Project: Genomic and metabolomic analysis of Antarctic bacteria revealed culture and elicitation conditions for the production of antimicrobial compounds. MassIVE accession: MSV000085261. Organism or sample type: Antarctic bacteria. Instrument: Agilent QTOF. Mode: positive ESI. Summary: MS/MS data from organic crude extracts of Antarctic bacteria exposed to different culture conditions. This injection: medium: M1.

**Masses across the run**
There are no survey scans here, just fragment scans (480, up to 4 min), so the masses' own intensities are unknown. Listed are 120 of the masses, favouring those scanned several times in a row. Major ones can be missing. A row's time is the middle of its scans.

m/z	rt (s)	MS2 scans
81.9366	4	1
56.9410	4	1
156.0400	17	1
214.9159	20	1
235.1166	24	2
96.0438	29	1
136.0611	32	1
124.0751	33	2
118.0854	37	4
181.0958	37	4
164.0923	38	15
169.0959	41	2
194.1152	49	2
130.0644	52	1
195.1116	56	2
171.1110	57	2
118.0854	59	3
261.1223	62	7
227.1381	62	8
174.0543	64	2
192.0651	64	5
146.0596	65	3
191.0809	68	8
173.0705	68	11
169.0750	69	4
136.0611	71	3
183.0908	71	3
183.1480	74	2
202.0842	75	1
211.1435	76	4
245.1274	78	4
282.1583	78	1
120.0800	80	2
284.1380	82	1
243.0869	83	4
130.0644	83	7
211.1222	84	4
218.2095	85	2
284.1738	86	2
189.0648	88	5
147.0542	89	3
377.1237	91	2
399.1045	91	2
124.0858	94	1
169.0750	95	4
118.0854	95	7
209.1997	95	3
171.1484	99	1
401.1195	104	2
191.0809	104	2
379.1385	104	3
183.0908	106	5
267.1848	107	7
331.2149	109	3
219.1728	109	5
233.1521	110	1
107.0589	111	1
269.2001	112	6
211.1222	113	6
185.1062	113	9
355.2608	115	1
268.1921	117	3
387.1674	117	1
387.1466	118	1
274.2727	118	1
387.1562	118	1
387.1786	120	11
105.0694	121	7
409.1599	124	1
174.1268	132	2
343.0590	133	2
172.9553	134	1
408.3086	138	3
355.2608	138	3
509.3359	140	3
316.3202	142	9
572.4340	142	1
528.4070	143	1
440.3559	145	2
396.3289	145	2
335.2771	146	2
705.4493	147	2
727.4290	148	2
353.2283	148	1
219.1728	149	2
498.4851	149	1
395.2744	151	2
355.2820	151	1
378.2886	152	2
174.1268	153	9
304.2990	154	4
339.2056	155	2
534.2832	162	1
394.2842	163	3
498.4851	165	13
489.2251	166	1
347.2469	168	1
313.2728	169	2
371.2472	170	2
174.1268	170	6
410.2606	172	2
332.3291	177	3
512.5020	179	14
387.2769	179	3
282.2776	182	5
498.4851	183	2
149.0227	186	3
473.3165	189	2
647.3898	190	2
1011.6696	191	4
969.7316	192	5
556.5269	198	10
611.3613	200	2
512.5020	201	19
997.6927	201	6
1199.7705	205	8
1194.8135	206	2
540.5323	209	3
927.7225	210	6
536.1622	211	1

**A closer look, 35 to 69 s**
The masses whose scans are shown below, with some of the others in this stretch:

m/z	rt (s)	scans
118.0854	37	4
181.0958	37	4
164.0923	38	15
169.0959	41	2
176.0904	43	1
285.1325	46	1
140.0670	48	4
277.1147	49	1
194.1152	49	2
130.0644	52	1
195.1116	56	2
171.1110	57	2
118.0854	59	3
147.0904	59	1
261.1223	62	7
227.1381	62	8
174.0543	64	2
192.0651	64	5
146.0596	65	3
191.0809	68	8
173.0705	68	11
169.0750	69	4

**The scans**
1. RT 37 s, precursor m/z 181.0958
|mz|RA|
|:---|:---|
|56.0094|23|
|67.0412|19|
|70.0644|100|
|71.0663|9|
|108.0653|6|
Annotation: Best ion formula, uncertain: C9H13N2O2+. (p = 0.79).
Annotated peaks:
  70.0644 C4H8N+

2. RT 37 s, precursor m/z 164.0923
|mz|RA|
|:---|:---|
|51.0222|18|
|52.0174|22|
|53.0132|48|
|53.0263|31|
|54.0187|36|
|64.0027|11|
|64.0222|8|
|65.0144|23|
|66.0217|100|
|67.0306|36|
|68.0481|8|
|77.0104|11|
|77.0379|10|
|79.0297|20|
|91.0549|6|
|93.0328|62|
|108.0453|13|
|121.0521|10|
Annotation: [M+H]+ of C7H9N5, probably 6-dimethylaminopurine, CN(C)c1ncnc2nc[nH]c12. (p = 0.85).
Possible structures for C7H9N5 [M+H]+ (probability):
  6-dimethylaminopurine, CN(C)c1ncnc2nc[nH]c12 85%
  other 15%
Annotated peaks:
  121.0521 C5H5N4+ (loss of C2H5N)
  79.0297 C4H3N2+ (loss of C3H7N3)
  68.0481 C4H6N+ (loss of C3H4N4)
  65.0144 C3HN2+ (loss of C4H9N3)
  53.0132 C2HN2+
  52.0174 C3H2N+
  51.0222 C4H3+

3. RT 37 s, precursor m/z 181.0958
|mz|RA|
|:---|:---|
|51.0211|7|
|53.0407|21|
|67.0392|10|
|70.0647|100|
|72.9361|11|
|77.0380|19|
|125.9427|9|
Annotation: Ion formula C9H13N2O2+; adduct and structure open. A better scan would help confirm this. (p = 0.98).
Annotated peaks:
  77.0380 C6H5+
  70.0647 C4H8N+

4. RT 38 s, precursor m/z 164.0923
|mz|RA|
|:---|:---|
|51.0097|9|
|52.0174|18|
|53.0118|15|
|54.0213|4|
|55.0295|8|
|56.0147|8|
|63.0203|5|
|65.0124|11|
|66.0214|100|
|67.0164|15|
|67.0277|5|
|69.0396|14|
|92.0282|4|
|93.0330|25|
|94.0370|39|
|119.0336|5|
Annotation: Tentatively 6-dimethylaminopurine, CN(C)c1ncnc2nc[nH]c12 (C7H9N5, [M+H]+). (p = 0.53).
Possible structures for C7H9N5 [M+H]+ (probability):
  6-dimethylaminopurine, CN(C)c1ncnc2nc[nH]c12 53%
  N,N-dimethylpurin-4-amine, CN(C)C12N=CN=CC1=NC=N2 5%
  other 42%
Annotated peaks:
  119.0336 C5H3N4+ (loss of C2H7N)
  65.0124 C3HN2+ (loss of C4H9N3)
  55.0295 C2H3N2+
  53.0118 C2HN2+
  52.0174 C3H2N+

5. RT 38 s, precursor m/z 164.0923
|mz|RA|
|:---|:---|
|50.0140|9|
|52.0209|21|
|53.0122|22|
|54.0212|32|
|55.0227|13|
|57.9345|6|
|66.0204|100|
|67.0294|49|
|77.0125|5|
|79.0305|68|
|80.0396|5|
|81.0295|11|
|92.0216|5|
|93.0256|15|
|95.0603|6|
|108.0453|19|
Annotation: [M+H]+ of C7H9N5, probably 6-dimethylaminopurine, CN(C)c1ncnc2nc[nH]c12. (p = 0.76).
Possible structures for C7H9N5 [M+H]+ (probability):
  6-dimethylaminopurine, CN(C)c1ncnc2nc[nH]c12 76%
  N,N-dimethylpurin-4-amine, CN(C)C12N=CN=CC1=NC=N2 5%
  other 19%
Annotated peaks:
  95.0603 C5H7N2+ (loss of C2H3N3)
  79.0305 C4H3N2+ (loss of C3H7N3)
  77.0125 C4HN2+ (loss of C3H9N3)
  67.0294 C3H3N2+ (loss of C4H7N3)
  53.0122 C2HN2+

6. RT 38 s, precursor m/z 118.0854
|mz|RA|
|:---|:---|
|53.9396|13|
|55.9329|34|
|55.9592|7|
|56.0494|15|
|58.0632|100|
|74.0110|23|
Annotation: Ion formula C5H12NO2+; adduct and structure open. A better scan would help confirm this. Much of the strong signal is not assigned to this ion.

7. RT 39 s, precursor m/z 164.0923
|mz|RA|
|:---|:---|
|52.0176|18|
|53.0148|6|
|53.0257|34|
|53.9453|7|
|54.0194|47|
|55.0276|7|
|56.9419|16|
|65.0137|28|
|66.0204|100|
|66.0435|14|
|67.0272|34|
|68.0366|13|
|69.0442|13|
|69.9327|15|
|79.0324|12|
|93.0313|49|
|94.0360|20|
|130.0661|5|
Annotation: [M+H]+ of C7H9N5, probably 6-dimethylaminopurine, CN(C)c1ncnc2nc[nH]c12. (p = 0.86).
Possible structures for C7H9N5 [M+H]+ (probability):
  6-dimethylaminopurine, CN(C)c1ncnc2nc[nH]c12 86%
  other 14%
Annotated peaks:
  69.0442 C3H5N2+ (loss of C4H5N3)
  65.0137 C3HN2+ (loss of C4H9N3)
  53.0148 C2HN2+
  52.0176 C3H2N+

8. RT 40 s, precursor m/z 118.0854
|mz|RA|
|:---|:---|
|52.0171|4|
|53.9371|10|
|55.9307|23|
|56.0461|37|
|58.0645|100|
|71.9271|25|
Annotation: Ion formula C5H12NO2+; adduct and structure open. A better scan would help confirm this. (p = 0.98).
Annotated peaks:
  58.0645 C3H8N+ (loss of C2H4O2)

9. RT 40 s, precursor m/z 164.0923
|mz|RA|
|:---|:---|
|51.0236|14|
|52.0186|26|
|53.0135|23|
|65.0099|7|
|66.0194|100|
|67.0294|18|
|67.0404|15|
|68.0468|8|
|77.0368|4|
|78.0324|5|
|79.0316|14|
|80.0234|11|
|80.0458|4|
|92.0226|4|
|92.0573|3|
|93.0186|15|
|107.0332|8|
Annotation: C7H10N5+; most likely C7H9N5 as [M+H]+. No structure assigned. (p = 0.95).
Possible structures for C7H9N5 [M+H]+ (probability):
  6-dimethylaminopurine, CN(C)c1ncnc2nc[nH]c12 26%
  N,N-dimethylpurin-4-amine, CN(C)C12N=CN=CC1=NC=N2 6%
  other 68%
Annotated peaks:
  92.0226 C4H2N3+ (loss of C3H8N2)
  80.0234 C3H2N3+ (loss of C4H8N2)
  78.0324 C5H4N+ (loss of C2H6N4)
  67.0294 C3H3N2+ (loss of C4H7N3)
  53.0135 C2HN2+
  52.0186 C3H2N+
  51.0236 C4H3+

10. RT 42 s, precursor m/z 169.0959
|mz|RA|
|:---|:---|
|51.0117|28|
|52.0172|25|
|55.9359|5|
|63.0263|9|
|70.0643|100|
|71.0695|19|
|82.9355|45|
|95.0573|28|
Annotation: C8H13N2O2+; most likely C8H12N2O2 as [M+H]+. No structure assigned. (p = 0.85).
Possible structures for C8H14N2O3 [M+H-H2O]+ (probability):
  Alanyl-proline, CC(N)C(=O)N1CCCC1C(=O)O 18%
  other 82%
Annotated peaks:
  70.0643 C4H8N+ (loss of C4H5NO2)
  52.0172 C3H2N+

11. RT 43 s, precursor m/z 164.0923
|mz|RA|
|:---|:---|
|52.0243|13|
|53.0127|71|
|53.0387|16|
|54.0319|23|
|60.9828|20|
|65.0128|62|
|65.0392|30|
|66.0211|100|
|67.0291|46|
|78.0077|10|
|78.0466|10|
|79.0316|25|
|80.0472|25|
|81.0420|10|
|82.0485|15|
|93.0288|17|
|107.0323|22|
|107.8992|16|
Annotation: Tentatively 6-dimethylaminopurine, CN(C)c1ncnc2nc[nH]c12 (C7H9N5, [M+H]+). (p = 0.53).
Possible structures for C7H9N5 [M+H]+ (probability):
  6-dimethylaminopurine, CN(C)c1ncnc2nc[nH]c12 53%
  other 47%
Annotated peaks:
  78.0077 C3N3+ (loss of C4H10N2)
  67.0291 C3H3N2+ (loss of C4H7N3)
  65.0128 C3HN2+ (loss of C4H9N3)
  53.0387 C4H5+
  53.0127 C2HN2+

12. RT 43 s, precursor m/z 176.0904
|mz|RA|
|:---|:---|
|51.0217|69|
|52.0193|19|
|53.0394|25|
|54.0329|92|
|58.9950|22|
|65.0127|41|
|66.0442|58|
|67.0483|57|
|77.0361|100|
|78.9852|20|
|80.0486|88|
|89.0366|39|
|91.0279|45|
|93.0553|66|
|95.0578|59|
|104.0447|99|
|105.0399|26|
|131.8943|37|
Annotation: Best ion formula, uncertain: C7H14NO4+. A better scan would help confirm this. Much of the strong signal is not assigned to this ion.

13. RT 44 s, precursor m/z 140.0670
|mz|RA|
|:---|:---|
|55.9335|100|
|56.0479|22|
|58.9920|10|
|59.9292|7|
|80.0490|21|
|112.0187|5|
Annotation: Ion formula C5H11NNaO2+; adduct and structure open. This ion alone may not settle the call. Much of the strong signal is not assigned to this ion.

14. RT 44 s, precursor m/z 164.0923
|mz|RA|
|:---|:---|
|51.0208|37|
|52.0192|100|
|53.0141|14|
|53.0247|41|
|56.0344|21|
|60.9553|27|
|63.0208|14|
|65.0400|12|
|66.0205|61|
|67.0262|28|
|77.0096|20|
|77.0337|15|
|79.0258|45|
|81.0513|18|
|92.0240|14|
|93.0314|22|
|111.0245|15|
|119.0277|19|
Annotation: C7H10N5+; most likely C7H9N5 as [M+H]+. No structure assigned. Much of the strong signal is not assigned to this ion.

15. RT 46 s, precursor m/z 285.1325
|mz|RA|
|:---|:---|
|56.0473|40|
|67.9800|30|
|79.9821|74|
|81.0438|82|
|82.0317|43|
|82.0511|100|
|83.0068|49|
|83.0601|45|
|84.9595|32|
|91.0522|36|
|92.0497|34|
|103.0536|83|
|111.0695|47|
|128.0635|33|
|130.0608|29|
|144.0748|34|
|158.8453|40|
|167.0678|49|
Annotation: Best ion formula, uncertain: C15H17N4O2+. (p = 0.53).
Possible structures for C15H16N4O2 [M+H]+ (probability):
  CYCLO(-HIS-PHE), O=C1NC(Cc2cnc[nH]2)C(=O)NC1Cc1ccccc1 46%
  other 54%
Annotated peaks:
  144.0748 C5H10N3O2+
  130.0608 C4H8N3O2+
  103.0536 C8H7+
  92.0497 C6H6N+
  83.0601 C4H7N2+
  81.0438 C4H5N2+

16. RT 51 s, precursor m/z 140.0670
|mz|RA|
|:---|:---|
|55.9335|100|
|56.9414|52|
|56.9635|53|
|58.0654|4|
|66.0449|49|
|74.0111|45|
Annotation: Ion formula C5H11NNaO2+; adduct and structure open. This ion alone may not settle the call. Much of the strong signal is not assigned to this ion.

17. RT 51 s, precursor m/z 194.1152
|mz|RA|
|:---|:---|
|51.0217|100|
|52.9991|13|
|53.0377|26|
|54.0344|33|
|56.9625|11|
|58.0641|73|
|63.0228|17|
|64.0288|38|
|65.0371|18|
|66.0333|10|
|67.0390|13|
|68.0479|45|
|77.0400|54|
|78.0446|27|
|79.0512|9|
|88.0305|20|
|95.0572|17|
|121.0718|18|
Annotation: C11H16NO2+; most likely C11H15NO2 as [M+H]+. No structure assigned. A better scan would help confirm this. (p = 0.74).
Annotated peaks:
  77.0400 C6H5+
  68.0479 C4H6N+
  65.0371 C5H5+
  63.0228 C5H3+
  58.0641 C3H8N+
  54.0344 C3H4N+
  53.0377 C4H5+
  51.0217 C4H3+

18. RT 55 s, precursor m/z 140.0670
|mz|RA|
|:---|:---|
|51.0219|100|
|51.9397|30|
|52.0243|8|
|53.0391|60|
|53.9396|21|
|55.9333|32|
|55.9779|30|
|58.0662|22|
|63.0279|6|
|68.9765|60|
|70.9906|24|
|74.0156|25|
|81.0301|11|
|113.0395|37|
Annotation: Ion formula C5H11NNaO2+; adduct and structure open. This ion alone may not settle the call. Much of the strong signal is not assigned to this ion.

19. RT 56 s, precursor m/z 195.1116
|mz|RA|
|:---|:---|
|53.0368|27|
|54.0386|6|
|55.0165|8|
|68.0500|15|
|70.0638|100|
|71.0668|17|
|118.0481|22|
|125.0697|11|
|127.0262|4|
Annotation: [M+H]+ of C10H14N2O2; probably O=C1C2CCCN2C(=O)C2CCCN12 or a near isomer. (p = 0.71).
Annotated peaks:
  125.0697 C6H9N2O+ (loss of C4H6O)
  70.0638 C4H8N+
  68.0500 C4H6N+
  55.0165 C3H3O+
  53.0368 C4H5+

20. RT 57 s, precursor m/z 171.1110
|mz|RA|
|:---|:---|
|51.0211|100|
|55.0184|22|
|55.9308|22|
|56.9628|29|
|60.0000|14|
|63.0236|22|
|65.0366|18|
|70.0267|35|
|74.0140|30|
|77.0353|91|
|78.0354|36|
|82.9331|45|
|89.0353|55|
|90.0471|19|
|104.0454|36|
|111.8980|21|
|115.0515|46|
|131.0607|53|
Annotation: Best ion formula, uncertain: C8H15N2O2+. A better scan would help confirm this. Much of the strong signal is not assigned to this ion.

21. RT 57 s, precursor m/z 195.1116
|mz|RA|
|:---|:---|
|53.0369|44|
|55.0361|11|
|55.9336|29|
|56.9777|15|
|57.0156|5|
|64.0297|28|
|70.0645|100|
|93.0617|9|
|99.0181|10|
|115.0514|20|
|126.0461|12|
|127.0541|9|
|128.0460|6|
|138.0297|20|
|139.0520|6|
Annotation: Best ion formula, uncertain: C10H15N2O2+. (p = 0.64).
Annotated peaks:
  115.0514 C4H7N2O2+ (loss of C6H8)
  99.0181 C3H3N2O2+ (loss of C7H12)
  70.0645 C4H8N+
  53.0369 C4H5+

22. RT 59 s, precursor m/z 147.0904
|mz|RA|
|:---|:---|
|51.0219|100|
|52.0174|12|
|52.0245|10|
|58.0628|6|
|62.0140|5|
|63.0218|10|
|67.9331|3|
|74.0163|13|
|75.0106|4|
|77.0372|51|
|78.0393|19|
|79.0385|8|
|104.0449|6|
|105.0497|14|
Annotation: Tentatively Dimethylbenzimidazole, Cc1cc2nc[nH]c2cc1C (C9H10N2, [M+H]+). (p = 0.70).
Possible structures for C9H10N2 [M+H]+ (probability):
  Dimethylbenzimidazole, Cc1cc2nc[nH]c2cc1C 70%
  other 30%
Annotated peaks:
  77.0372 C6H5+ (loss of C3H6N2)
  63.0218 C5H3+ (loss of C4H8N2)
  52.0174 C3H2N+ (loss of C6H9N)
  51.0219 C4H3+ (loss of C5H8N2)

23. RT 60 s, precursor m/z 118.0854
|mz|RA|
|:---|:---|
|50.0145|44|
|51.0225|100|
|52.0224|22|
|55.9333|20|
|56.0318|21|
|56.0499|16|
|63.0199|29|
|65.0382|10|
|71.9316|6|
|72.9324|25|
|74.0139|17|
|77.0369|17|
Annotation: Ion formula C5H12NO2+; adduct and structure open. A better scan would help confirm this. (p = 0.90).
Annotated peaks:
  65.0382 C5H5+ (loss of 2 H2O + NH3)
  56.0499 C3H6N+ (loss of C2H6O2)
  51.0225 C4H3+

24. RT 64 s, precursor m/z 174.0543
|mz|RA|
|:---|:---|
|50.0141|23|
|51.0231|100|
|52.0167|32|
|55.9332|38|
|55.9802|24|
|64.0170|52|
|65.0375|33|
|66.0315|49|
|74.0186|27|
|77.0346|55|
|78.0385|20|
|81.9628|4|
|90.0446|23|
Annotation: C10H8NO2+; most likely C10H7NO2 as [M+H]+. No structure assigned. (p = 0.79).
Possible structures for C10H7NO2 [M+H]+ (probability):
  1-Nitronaphthalene, O=[N+]([O-])c1cccc2ccccc12 21%
  2-Nitronaphthalene, O=[N+]([O-])c1ccc2ccccc2c1 6%
  other 73%
Annotated peaks:
  65.0375 C5H5+
  64.0170 C4H2N+
  52.0167 C3H2N+
  51.0231 C4H3+

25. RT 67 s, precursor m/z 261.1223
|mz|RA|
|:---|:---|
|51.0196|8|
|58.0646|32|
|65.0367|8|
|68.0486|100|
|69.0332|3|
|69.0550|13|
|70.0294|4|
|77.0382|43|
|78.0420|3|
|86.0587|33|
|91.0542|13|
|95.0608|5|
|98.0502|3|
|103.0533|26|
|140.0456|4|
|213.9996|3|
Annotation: C14H17N2O3+; most likely C14H16N2O3 as [M+H]+. No structure assigned. (p = 0.98). Likely class: Carboxylic acids and derivatives.
Possible structures for C14H16N2O3 [M+H]+ (probability):
  cyclo(Phe-4-Hyp), O=C1C(Cc2ccccc2)N=C(O)C2CC(O)CN12 34%
  cyclo(-L-Phe-D-6-Hyp), O=C1C(Cc2ccccc2)N=C(O)C2(O)CCCN12 7%
  CC12CCC(=O)N1C(Cc1ccccc1)C(=O)N2O 6%
  O=C1NC(Cc2ccccc2)C(=O)N2CCC(O)C12 5%
  other 48%
Annotated peaks:
  103.0533 C8H7+
  95.0608 C5H7N2+
  91.0542 C7H7+
  86.0587 C4H8NO+
  77.0382 C6H5+
  68.0486 C4H6N+
  58.0646 C3H8N+

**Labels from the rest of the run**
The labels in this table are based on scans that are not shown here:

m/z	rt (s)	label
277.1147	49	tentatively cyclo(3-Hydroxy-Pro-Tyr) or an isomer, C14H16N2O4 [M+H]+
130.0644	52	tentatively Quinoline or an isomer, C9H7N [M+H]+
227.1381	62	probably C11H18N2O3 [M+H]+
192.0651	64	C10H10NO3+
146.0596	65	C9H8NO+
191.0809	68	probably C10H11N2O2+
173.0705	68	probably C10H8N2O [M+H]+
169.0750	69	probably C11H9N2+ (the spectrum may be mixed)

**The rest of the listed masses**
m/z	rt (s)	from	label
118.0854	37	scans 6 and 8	probably C5H12NO2+ (the spectrum may be mixed)
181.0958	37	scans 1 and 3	tentatively C9H13N2O2+
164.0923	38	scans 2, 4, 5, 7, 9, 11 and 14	likely 6-dimethylaminopurine, C7H9N5 [M+H]+
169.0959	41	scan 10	probably C8H12N2O2 [M+H]+
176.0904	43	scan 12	tentatively C7H14NO4+ (the spectrum may be mixed)
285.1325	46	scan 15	tentatively C15H17N4O2+
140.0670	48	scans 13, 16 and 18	probably C5H11NNaO2+ (the spectrum may be mixed)
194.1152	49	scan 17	probably C11H15NO2 [M+H]+
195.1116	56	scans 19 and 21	likely O=C1C2CCCN2C(=O)C2CCCN12 or an isomer, C10H14N2O2 [M+H]+
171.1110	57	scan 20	tentatively C8H15N2O2+ (the spectrum may be mixed)
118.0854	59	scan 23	probably C5H12NO2+
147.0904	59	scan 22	tentatively Dimethylbenzimidazole, C9H10N2 [M+H]+
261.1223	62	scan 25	probably C14H16N2O3 [M+H]+
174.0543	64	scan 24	probably C10H7NO2 [M+H]+